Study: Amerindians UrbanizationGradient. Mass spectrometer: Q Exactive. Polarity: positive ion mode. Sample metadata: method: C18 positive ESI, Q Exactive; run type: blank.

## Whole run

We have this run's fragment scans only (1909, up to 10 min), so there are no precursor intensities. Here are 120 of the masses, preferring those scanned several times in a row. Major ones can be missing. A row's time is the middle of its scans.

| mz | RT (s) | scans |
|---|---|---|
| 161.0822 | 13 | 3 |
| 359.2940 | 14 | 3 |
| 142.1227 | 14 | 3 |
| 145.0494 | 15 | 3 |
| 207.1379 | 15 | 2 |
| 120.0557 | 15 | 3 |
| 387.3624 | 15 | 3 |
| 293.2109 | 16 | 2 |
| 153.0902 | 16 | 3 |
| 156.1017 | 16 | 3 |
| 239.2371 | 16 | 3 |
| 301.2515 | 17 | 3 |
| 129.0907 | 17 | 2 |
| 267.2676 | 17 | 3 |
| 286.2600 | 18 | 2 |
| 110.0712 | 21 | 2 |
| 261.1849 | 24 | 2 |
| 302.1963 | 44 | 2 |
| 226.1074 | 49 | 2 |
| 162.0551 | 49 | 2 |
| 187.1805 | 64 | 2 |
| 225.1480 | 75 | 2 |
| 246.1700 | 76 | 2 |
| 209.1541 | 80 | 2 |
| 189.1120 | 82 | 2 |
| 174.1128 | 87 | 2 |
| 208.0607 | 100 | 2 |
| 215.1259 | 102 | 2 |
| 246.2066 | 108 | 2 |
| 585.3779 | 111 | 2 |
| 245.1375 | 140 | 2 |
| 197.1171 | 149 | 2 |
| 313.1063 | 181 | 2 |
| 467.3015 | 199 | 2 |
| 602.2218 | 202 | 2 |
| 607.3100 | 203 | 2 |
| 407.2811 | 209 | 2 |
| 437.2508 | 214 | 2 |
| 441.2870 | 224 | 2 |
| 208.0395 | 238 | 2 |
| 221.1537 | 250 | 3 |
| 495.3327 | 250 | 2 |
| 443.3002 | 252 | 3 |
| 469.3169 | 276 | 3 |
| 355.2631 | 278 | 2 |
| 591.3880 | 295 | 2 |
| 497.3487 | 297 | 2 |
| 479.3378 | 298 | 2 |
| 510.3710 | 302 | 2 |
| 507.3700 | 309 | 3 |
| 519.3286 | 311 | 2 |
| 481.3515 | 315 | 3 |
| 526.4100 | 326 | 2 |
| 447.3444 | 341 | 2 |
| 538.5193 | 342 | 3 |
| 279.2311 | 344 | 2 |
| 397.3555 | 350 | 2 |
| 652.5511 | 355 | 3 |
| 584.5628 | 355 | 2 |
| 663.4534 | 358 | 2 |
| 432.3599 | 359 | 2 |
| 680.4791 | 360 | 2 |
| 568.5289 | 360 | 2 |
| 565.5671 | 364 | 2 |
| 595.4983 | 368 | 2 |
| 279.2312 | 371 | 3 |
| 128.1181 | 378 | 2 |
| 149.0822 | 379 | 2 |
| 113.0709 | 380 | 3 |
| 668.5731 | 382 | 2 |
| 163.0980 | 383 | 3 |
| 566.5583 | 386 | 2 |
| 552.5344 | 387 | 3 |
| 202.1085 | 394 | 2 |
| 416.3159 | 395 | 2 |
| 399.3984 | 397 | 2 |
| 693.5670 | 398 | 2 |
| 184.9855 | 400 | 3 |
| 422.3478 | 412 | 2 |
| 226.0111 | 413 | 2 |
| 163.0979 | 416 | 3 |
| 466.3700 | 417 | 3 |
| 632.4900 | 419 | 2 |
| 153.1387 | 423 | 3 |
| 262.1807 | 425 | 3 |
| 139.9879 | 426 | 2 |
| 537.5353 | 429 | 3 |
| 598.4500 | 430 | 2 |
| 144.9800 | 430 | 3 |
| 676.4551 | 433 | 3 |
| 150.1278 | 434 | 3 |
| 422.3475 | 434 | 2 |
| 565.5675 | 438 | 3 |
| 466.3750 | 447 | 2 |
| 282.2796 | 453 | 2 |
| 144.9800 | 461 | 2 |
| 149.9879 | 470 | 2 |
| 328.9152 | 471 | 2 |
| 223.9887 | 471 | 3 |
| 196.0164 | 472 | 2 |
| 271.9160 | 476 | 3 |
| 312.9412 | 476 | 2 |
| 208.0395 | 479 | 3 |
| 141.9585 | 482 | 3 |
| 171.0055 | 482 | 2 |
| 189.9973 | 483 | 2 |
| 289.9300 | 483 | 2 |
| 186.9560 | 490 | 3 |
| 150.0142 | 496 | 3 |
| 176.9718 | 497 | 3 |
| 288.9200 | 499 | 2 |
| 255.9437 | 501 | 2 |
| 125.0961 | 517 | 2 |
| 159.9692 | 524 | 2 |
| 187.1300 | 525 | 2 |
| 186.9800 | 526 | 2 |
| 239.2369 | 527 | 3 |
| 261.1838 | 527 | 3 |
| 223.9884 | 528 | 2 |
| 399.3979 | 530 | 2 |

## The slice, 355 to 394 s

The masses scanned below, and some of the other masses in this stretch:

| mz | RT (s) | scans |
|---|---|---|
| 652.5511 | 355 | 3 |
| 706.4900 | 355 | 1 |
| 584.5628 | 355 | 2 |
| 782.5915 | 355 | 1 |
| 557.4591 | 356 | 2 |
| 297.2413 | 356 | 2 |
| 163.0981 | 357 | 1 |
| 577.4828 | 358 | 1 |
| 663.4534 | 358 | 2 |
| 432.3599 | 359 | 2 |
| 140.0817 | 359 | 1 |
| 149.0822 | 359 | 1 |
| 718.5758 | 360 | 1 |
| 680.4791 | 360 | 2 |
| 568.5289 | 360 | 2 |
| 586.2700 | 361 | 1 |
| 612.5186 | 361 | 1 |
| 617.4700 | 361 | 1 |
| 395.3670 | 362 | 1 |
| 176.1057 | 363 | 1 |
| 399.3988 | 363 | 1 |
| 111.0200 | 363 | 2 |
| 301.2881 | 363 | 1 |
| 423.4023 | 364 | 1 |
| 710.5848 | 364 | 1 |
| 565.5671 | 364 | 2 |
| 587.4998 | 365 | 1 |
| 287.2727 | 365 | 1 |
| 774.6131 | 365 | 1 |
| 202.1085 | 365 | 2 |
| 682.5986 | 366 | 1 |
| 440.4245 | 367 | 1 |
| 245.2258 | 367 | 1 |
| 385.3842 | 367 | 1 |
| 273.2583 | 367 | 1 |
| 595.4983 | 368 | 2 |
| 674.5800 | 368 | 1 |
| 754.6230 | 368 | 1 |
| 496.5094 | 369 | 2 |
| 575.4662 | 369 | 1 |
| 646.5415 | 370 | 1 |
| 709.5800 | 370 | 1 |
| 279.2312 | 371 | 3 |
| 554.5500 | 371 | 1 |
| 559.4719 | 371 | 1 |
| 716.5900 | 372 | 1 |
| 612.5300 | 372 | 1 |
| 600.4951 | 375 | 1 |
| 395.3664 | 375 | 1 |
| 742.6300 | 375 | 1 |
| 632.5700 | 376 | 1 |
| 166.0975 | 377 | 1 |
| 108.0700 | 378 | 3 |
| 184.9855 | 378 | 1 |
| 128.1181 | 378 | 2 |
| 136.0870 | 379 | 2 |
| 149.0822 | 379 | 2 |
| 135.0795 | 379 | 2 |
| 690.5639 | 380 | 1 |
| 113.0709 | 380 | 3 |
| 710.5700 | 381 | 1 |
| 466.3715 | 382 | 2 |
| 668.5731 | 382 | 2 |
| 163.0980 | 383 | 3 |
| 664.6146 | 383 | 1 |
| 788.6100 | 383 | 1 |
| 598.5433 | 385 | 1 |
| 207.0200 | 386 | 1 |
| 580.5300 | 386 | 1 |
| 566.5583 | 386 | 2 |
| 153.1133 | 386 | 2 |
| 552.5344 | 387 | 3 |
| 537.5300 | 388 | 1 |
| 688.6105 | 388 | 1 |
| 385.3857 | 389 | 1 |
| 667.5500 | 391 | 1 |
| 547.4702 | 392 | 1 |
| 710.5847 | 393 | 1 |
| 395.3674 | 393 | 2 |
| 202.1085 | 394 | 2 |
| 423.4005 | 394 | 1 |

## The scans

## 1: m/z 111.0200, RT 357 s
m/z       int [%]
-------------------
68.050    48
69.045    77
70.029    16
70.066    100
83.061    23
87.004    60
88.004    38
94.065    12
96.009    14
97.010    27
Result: No confident formula. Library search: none.

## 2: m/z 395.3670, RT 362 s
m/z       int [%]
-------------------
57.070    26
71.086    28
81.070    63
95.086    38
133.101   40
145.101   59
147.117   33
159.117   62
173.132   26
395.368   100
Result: Likely formula C29H50O2 ([M+H-2H2O]+, ion C29H47+). (p = 0.86). Class: Steroids and steroid derivatives.
Annotated peaks: m/z 57.070 C4H9+; m/z 71.086 C5H11+; m/z 81.070 C6H9+; m/z 95.086 C7H11+; m/z 133.101 C10H13+; m/z 145.101 C11H13+; m/z 147.117 C11H15+; m/z 159.117 C12H15+; m/z 173.132 C13H17+; m/z 395.368 C29H47+ (precursor)

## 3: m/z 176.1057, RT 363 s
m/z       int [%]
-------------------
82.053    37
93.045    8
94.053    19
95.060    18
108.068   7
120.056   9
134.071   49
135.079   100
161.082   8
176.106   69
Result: No confident formula. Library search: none.

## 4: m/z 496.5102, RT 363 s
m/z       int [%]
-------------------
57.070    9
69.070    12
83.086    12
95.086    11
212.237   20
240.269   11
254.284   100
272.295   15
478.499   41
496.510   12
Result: Likely formula C32H65NO2 ([M+H]+, ion C32H66NO2+). (p = 0.81).
Annotated peaks: m/z 57.070 C4H9+; m/z 69.070 C5H9+; m/z 83.086 C6H11+; m/z 95.086 C7H11+; m/z 212.237 C14H30N+; m/z 240.269 C16H34N+; m/z 254.284 C17H36N+; m/z 272.295 C17H38NO+; m/z 478.499 C32H64NO+; m/z 496.510 C32H66NO2+ (precursor)

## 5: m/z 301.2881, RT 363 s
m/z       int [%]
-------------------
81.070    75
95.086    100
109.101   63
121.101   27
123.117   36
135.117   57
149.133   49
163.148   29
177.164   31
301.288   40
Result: Composition C22H37+; not identified further. (p = 1.00).
Annotated peaks: m/z 81.070 C6H9+; m/z 95.086 C7H11+; m/z 109.101 C8H13+; m/z 123.117 C9H15+; m/z 135.117 C10H15+; m/z 149.133 C11H17+; m/z 163.148 C12H19+; m/z 177.164 C13H21+; m/z 301.288 C22H37+ (precursor)

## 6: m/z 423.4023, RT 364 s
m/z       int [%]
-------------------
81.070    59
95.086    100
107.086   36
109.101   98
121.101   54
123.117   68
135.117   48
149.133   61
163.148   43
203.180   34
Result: Low-mass fragments fit 163.148 C12H19+, 149.133 C11H17+, 135.117 C10H15+, 123.117 C9H15+, 109.101 C8H13+, 107.086 C8H11+, 95.086 C7H11+, 81.070 C6H9+. No confident formula. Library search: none.

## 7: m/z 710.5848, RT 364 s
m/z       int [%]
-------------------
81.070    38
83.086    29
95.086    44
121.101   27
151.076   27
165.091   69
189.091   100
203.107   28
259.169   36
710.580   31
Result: Low-mass fragments fit 95.086 C7H11+, 83.086 C6H11+, 81.070 C6H9+. Candidate ion formulas, none certain: C42H81NO5P+, score 0.22. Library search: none.

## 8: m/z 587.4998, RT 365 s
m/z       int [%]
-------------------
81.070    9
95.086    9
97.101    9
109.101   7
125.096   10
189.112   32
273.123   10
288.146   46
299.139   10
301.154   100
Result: Ion formula probably C38H67O4+. This scan alone may not settle the call. Much of the strong signal is not assigned to this ion.

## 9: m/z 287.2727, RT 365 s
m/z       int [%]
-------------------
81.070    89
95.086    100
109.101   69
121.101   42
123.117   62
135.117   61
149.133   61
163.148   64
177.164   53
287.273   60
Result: Composition C21H35+; not identified further. (p = 1.00).
Annotated peaks: m/z 81.070 C6H9+; m/z 95.086 C7H11+; m/z 109.101 C8H13+; m/z 123.117 C9H15+; m/z 135.117 C10H15+; m/z 149.133 C11H17+; m/z 163.148 C12H19+; m/z 177.164 C13H21+; m/z 287.273 C21H35+ (precursor)

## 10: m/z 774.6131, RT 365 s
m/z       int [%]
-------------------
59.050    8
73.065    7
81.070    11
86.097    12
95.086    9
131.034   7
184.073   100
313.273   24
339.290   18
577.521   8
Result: Precursor ion composition C43H84NO10+; no structure assigned.
Annotated peaks: m/z 59.050 C3H7O+; m/z 73.065 C4H9O+; m/z 81.070 C6H9+; m/z 86.097 C5H12N+; m/z 95.086 C7H11+; m/z 131.034 C5H7O4+; m/z 313.273 C19H37O3+; m/z 339.290 C21H39O3+; m/z 577.521 C37H69O4+

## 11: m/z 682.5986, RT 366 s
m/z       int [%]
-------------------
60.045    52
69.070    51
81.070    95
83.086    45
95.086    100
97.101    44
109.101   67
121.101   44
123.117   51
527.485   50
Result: Composition C41H80NO6+; not identified further. (p = 0.95).
Annotated peaks: m/z 69.070 C5H9+; m/z 81.070 C6H9+; m/z 83.086 C6H11+; m/z 95.086 C7H11+; m/z 97.101 C7H13+; m/z 109.101 C8H13+; m/z 123.117 C9H15+

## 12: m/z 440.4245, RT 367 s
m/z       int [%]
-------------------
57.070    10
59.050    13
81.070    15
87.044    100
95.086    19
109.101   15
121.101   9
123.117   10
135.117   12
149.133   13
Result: Ion formula probably C31H54N+. Another ion of the same compound would help confirm this. Much of the strong signal is not assigned to this ion.

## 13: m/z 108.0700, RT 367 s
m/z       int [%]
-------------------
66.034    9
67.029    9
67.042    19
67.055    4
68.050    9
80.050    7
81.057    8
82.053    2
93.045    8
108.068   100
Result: Low-mass fragments fit 93.045 C5H5N2+, 80.050 C5H6N+, 68.050 C4H6N+, 67.055 C5H7+, 67.029 C3H3N2+, 66.034 C4H4N+. No confident formula. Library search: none.

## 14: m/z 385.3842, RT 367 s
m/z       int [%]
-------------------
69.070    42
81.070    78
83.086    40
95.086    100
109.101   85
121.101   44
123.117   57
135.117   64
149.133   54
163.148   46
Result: Ion formula probably C28H49+. (p = 0.76).
Chance of each structure: Campestanol, CC(C)C(C)CCC(C)C1CCC2C3CCC4CC(O)CCC4(C)C3CCC12C as [M+H-H2O]+ 0.20; CC(CCCC(C)(C)C)C1CCC2C3CCC4CC(O)CCC4(C)C3CCC12C as [M+H-H2O]+ 0.07; CC(C)CCCC(C)C1CCC2C3CCC4(C)C=CCCC4(C)C3CCC12C as [M+H]+ 0.03; something else 0.70
Annotated peaks: m/z 69.070 C5H9+; m/z 81.070 C6H9+; m/z 83.086 C6H11+; m/z 95.086 C7H11+; m/z 109.101 C8H13+; m/z 123.117 C9H15+; m/z 135.117 C10H15+; m/z 149.133 C11H17+; m/z 163.148 C12H19+

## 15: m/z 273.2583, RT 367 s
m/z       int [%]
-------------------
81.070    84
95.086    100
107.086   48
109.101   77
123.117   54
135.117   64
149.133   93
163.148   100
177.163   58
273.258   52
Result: Composition C20H33+; not identified further. (p = 1.00).
Annotated peaks: m/z 81.070 C6H9+; m/z 95.086 C7H11+; m/z 107.086 C8H11+; m/z 109.101 C8H13+; m/z 123.117 C9H15+; m/z 135.117 C10H15+; m/z 149.133 C11H17+; m/z 163.148 C12H19+; m/z 177.163 C13H21+; m/z 273.258 C20H33+ (precursor)

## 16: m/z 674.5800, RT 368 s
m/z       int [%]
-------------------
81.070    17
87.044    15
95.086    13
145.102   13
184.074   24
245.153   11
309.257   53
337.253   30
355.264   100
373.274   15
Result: Low-mass fragments fit 145.102 C11H13+, 95.086 C7H11+, 87.044 C4H7O2+, 81.070 C6H9+. No confident formula. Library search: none.

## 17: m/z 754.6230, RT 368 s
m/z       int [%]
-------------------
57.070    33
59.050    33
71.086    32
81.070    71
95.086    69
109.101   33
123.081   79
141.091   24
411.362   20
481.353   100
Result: Low-mass fragments fit 109.101 C8H13+, 95.086 C7H11+, 81.070 C6H9+, 71.086 C5H11+, 59.050 C3H7O+, 57.070 C4H9+. Candidate ion formulas, none certain: C44H84NO8+, score 0.20. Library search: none.

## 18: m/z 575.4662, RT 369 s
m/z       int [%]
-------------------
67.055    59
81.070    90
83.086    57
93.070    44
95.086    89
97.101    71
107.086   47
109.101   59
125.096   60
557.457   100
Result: Ion formula probably C36H63O5+. (p = 0.90).
Annotated peaks: m/z 67.055 C5H7+; m/z 81.070 C6H9+; m/z 83.086 C6H11+; m/z 93.070 C7H9+; m/z 95.086 C7H11+; m/z 97.101 C7H13+; m/z 107.086 C8H11+; m/z 109.101 C8H13+; m/z 125.096 C8H13O+; m/z 557.457 C36H61O4+

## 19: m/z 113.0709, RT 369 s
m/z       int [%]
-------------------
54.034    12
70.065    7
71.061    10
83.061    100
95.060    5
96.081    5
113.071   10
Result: Likely formula C5H8N2O ([M+H]+, ion C5H9N2O+). (p = 0.77).
Annotated peaks: m/z 54.034 C3H4N+; m/z 70.065 C4H8N+; m/z 71.061 C3H7N2+; m/z 83.061 C4H7N2+; m/z 95.060 C5H7N2+; m/z 113.071 C5H9N2O+ (precursor)

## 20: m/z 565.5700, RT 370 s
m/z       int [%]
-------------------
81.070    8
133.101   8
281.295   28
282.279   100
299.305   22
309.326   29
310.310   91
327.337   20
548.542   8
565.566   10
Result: [M+H]+ of C36H72N2O2; probably N-[2-(hexadecanoylamino)ethyl]octadecanamide, CCCCCCCCCCCCCCCCCC(=O)NCCNC(=O)CCCCCCCCCCCCCCC or a near isomer. (p = 0.71).
Annotated peaks: m/z 81.070 C6H9+; m/z 133.101 C10H13+; m/z 281.295 C18H37N2+; m/z 282.279 C18H36NO+; m/z 299.305 C18H39N2O+; m/z 309.326 C20H41N2+; m/z 310.310 C20H40NO+; m/z 327.337 C20H43N2O+; m/z 548.542 C36H70NO2+; m/z 565.566 C36H73N2O2+ (precursor)

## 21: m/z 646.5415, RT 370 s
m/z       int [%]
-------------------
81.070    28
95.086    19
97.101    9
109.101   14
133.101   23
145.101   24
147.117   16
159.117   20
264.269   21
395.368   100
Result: Ion formula probably C40H72NO5+. (p = 0.71).
Annotated peaks: m/z 81.070 C6H9+; m/z 95.086 C7H11+; m/z 97.101 C7H13+; m/z 109.101 C8H13+; m/z 133.101 C10H13+; m/z 145.101 C11H13+; m/z 147.117 C11H15+; m/z 159.117 C12H15+; m/z 264.269 C18H34N+; m/z 395.368 C29H47+

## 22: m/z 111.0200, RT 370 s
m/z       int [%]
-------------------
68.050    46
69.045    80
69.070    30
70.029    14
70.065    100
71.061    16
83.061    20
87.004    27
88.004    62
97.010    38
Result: No confident formula. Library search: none.

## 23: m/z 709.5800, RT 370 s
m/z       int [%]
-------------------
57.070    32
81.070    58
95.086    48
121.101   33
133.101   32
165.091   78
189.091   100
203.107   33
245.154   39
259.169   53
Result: Low-mass fragments fit 133.101 C10H13+, 95.086 C7H11+, 81.070 C6H9+, 57.070 C4H9+. Candidate ion formulas, none certain: C46H77O5+, score 0.15. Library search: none.

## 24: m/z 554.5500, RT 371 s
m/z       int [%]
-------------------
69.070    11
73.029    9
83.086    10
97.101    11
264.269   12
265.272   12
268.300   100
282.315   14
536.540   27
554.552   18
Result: Ion formula probably C35H72NO3+. (p = 0.80).
Annotated peaks: m/z 69.070 C5H9+; m/z 73.029 C3H5O2+; m/z 83.086 C6H11+; m/z 97.101 C7H13+; m/z 264.269 C18H34N+; m/z 268.300 C18H38N+; m/z 282.315 C19H40N+; m/z 536.540 C35H70NO2+; m/z 554.552 C35H72NO3+ (precursor)

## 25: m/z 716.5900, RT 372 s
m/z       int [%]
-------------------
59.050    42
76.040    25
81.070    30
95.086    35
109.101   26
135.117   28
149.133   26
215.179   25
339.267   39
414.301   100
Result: Low-mass fragments fit 149.133 C11H17+, 135.117 C10H15+, 109.101 C8H13+, 95.086 C7H11+, 81.070 C6H9+, 76.040 C2H6NO2+, 59.050 C3H7O+. No confident formula. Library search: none.

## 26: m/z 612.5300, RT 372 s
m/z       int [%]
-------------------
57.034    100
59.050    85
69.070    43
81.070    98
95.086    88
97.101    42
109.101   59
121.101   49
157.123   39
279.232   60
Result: Low-mass fragments fit 109.101 C8H13+, 97.101 C7H13+, 95.086 C7H11+, 81.070 C6H9+, 69.070 C5H9+, 59.050 C3H7O+, 57.034 C3H5O+. No confident formula. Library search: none.

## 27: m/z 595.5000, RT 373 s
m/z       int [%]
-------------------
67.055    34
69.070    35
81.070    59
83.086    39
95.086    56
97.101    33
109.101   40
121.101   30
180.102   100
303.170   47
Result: Low-mass fragments fit 109.101 C8H13+, 97.101 C7H13+, 95.086 C7H11+, 83.086 C6H11+, 81.070 C6H9+, 69.070 C5H9+, 67.055 C5H7+. No confident formula. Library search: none.

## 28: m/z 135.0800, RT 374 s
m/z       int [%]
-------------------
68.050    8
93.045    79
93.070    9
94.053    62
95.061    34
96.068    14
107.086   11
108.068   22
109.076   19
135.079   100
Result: Ion formula probably C9H11O+. May be an in-source fragment.

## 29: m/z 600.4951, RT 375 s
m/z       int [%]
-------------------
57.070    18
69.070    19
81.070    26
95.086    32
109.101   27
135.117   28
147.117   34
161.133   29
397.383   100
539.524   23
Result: Low-mass fragments fit 161.133 C12H17+, 147.117 C11H15+, 135.117 C10H15+, 109.101 C8H13+, 95.086 C7H11+, 81.070 C6H9+, 69.070 C5H9+, 57.070 C4H9+. Candidate ion formulas, none certain: C38H66NO4+, score 0.26. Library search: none.

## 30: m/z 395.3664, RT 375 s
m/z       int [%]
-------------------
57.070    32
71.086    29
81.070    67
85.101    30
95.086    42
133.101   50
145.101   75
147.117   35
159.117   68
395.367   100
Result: Likely formula C29H50O2 ([M+H-2H2O]+, ion C29H47+). (p = 0.86). Class: Steroids and steroid derivatives.
Annotated peaks: m/z 57.070 C4H9+; m/z 71.086 C5H11+; m/z 81.070 C6H9+; m/z 85.101 C6H13+; m/z 95.086 C7H11+; m/z 133.101 C10H13+; m/z 145.101 C11H13+; m/z 147.117 C11H15+; m/z 159.117 C12H15+; m/z 395.367 C29H47+ (precursor)

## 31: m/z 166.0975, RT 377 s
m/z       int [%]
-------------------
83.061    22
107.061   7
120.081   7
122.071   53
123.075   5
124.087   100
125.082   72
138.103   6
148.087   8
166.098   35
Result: Likely formula C8H11N3O ([M+H]+, ion C8H12N3O+). (p = 0.88).
Chance of each structure for C8H11N3O [M+H]+: N-[(2-methylpyrimidin-4-yl)methyl]acetamide, CC(=O)NCc1ccnc(C)n1 0.05; CC(=O)Cc1cnc(C)nc1N (in silico) 0.05; Cc1ncc(CCC=O)c(N)n1 (in silico) 0.03; something else 0.87
Annotated peaks: m/z 83.061 C4H7N2+; m/z 107.061 C6H7N2+; m/z 122.071 C6H8N3+; m/z 124.087 C6H10N3+; m/z 138.103 C7H12N3+; m/z 148.087 C8H10N3+; m/z 166.098 C8H12N3O+ (precursor)

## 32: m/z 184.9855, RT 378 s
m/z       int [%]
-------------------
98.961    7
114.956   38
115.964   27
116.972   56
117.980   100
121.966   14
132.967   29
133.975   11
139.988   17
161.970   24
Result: Reads as inorganic or metal-containing ion. (p = 0.80)

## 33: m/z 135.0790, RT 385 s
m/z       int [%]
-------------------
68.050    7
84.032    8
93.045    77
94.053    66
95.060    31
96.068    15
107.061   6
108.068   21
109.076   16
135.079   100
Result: Precursor loses HCN to 108.068. Low-mass fragments fit 107.061 C6H7N2+, 95.060 C5H7N2+, 93.045 C5H5N2+, 68.050 C4H6N+. No confident formula. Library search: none.

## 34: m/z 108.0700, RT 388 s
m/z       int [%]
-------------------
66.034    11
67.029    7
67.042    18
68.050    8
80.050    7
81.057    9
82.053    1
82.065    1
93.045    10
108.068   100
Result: Low-mass fragments fit 93.045 C5H5N2+, 80.050 C5H6N+, 68.050 C4H6N+, 67.029 C3H3N2+, 66.034 C4H4N+. No confident formula. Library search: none.

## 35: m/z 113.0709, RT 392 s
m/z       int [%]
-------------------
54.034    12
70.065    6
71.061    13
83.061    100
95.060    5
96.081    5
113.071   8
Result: Likely formula C5H8N2O ([M+H]+, ion C5H9N2O+). (p = 0.77).
Annotated peaks: m/z 54.034 C3H4N+; m/z 70.065 C4H8N+; m/z 71.061 C3H7N2+; m/z 83.061 C4H7N2+; m/z 95.060 C5H7N2+; m/z 113.071 C5H9N2O+ (precursor)

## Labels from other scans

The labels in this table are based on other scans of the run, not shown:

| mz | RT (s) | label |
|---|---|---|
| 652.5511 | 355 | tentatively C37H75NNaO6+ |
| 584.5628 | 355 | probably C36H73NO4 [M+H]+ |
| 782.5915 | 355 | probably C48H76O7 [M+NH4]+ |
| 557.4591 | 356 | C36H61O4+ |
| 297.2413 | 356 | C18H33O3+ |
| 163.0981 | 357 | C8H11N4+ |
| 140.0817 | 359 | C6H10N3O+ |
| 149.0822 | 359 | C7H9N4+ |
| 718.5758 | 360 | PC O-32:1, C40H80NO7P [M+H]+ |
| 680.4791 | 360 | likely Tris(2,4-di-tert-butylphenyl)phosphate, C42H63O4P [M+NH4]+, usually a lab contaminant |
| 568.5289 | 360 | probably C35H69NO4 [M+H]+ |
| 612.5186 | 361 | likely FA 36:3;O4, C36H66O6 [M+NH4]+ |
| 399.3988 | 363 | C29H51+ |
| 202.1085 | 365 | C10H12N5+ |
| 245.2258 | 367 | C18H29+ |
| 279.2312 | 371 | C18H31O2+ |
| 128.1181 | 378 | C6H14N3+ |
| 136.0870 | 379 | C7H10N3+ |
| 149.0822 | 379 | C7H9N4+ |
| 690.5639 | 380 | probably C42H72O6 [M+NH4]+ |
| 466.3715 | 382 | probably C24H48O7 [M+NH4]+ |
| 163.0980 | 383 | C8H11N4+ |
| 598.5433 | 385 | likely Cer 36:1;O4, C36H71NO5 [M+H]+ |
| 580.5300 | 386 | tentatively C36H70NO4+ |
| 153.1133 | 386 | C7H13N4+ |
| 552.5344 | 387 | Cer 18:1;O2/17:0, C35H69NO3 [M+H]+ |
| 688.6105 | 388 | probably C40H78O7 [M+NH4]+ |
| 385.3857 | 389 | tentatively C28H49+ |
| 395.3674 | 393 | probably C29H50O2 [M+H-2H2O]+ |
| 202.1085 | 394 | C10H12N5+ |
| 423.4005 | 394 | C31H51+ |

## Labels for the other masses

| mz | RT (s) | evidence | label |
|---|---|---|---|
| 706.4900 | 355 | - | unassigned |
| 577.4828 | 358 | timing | probably [M+H-H2O]+ of the molecule that gives 612.5186 (likely FA 36:3;O4) |
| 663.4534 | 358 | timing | probably [M+H]+ of the molecule that gives 680.4791 (likely Tris(2,4-di-tert-butylphenyl)phosphate), usually a lab contaminant |
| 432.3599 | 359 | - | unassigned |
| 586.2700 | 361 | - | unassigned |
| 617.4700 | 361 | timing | probably [M+Na]+ of the molecule that gives 612.5186 (likely FA 36:3;O4) |
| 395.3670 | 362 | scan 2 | probably C29H50O2 [M+H-2H2O]+ |
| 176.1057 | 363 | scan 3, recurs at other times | unassigned (perhaps background, or a peak's tail) |
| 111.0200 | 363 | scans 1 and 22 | unassigned |
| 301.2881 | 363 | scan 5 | C22H37+ |
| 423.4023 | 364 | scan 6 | unassigned |
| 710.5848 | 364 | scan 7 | unassigned |
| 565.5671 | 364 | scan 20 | likely N-[2-(hexadecanoylamino)ethyl]octadecanamide or an isomer, C36H72N2O2 [M+H]+, usually a lab contaminant |
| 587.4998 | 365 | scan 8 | tentatively C38H67O4+ (the spectrum may be mixed) |
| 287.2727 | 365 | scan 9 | C21H35+ |
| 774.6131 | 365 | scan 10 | C43H84NO10+ |
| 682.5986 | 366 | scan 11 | C41H80NO6+ |
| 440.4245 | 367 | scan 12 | tentatively C31H54N+ (the spectrum may be mixed) |
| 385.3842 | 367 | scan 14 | tentatively C28H49+ |
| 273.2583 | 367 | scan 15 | C20H33+ |
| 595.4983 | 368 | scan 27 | unassigned |
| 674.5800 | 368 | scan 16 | unassigned |
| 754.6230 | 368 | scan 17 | unassigned |
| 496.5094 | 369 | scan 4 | probably C32H65NO2 [M+H]+ |
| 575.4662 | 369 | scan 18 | tentatively C36H63O5+ |
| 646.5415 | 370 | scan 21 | tentatively C40H72NO5+ |
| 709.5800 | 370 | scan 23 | unassigned |
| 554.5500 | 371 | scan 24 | tentatively C35H72NO3+ |
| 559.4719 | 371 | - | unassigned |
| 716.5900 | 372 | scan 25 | unassigned |
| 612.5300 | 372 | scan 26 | unassigned |
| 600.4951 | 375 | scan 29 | unassigned |
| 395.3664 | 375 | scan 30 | probably C29H50O2 [M+H-2H2O]+ |
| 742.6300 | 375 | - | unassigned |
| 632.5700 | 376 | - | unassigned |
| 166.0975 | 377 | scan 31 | probably C8H11N3O [M+H]+ |
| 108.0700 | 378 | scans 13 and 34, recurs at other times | unassigned (perhaps background, or a peak's tail) |
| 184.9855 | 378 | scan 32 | probably an inorganic or metal-containing ion |
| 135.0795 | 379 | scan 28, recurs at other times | tentatively C9H11O+ (perhaps background, or a peak's tail) |
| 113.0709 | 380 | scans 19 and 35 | probably C5H8N2O [M+H]+ |
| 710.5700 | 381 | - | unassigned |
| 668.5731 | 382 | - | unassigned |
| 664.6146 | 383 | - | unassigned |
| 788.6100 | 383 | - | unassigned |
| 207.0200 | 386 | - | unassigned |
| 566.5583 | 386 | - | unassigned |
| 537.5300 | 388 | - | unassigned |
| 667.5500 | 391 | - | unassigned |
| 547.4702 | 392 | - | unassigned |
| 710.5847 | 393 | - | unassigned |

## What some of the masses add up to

- At 360 s, 2 masses probably come from one molecule, likely Tris(2,4-di-tert-butylphenyl)phosphate (C42H63O4P), usually a lab contaminant: 680.4791 [M+NH4]+ and 663.4534 [M+H]+.
- At 361 s, 3 masses probably come from one molecule, likely FA 36:3;O4 (C36H66O6): 612.5186 [M+NH4]+, 617.4700 [M+Na]+ and 577.4828 [M+H-H2O]+.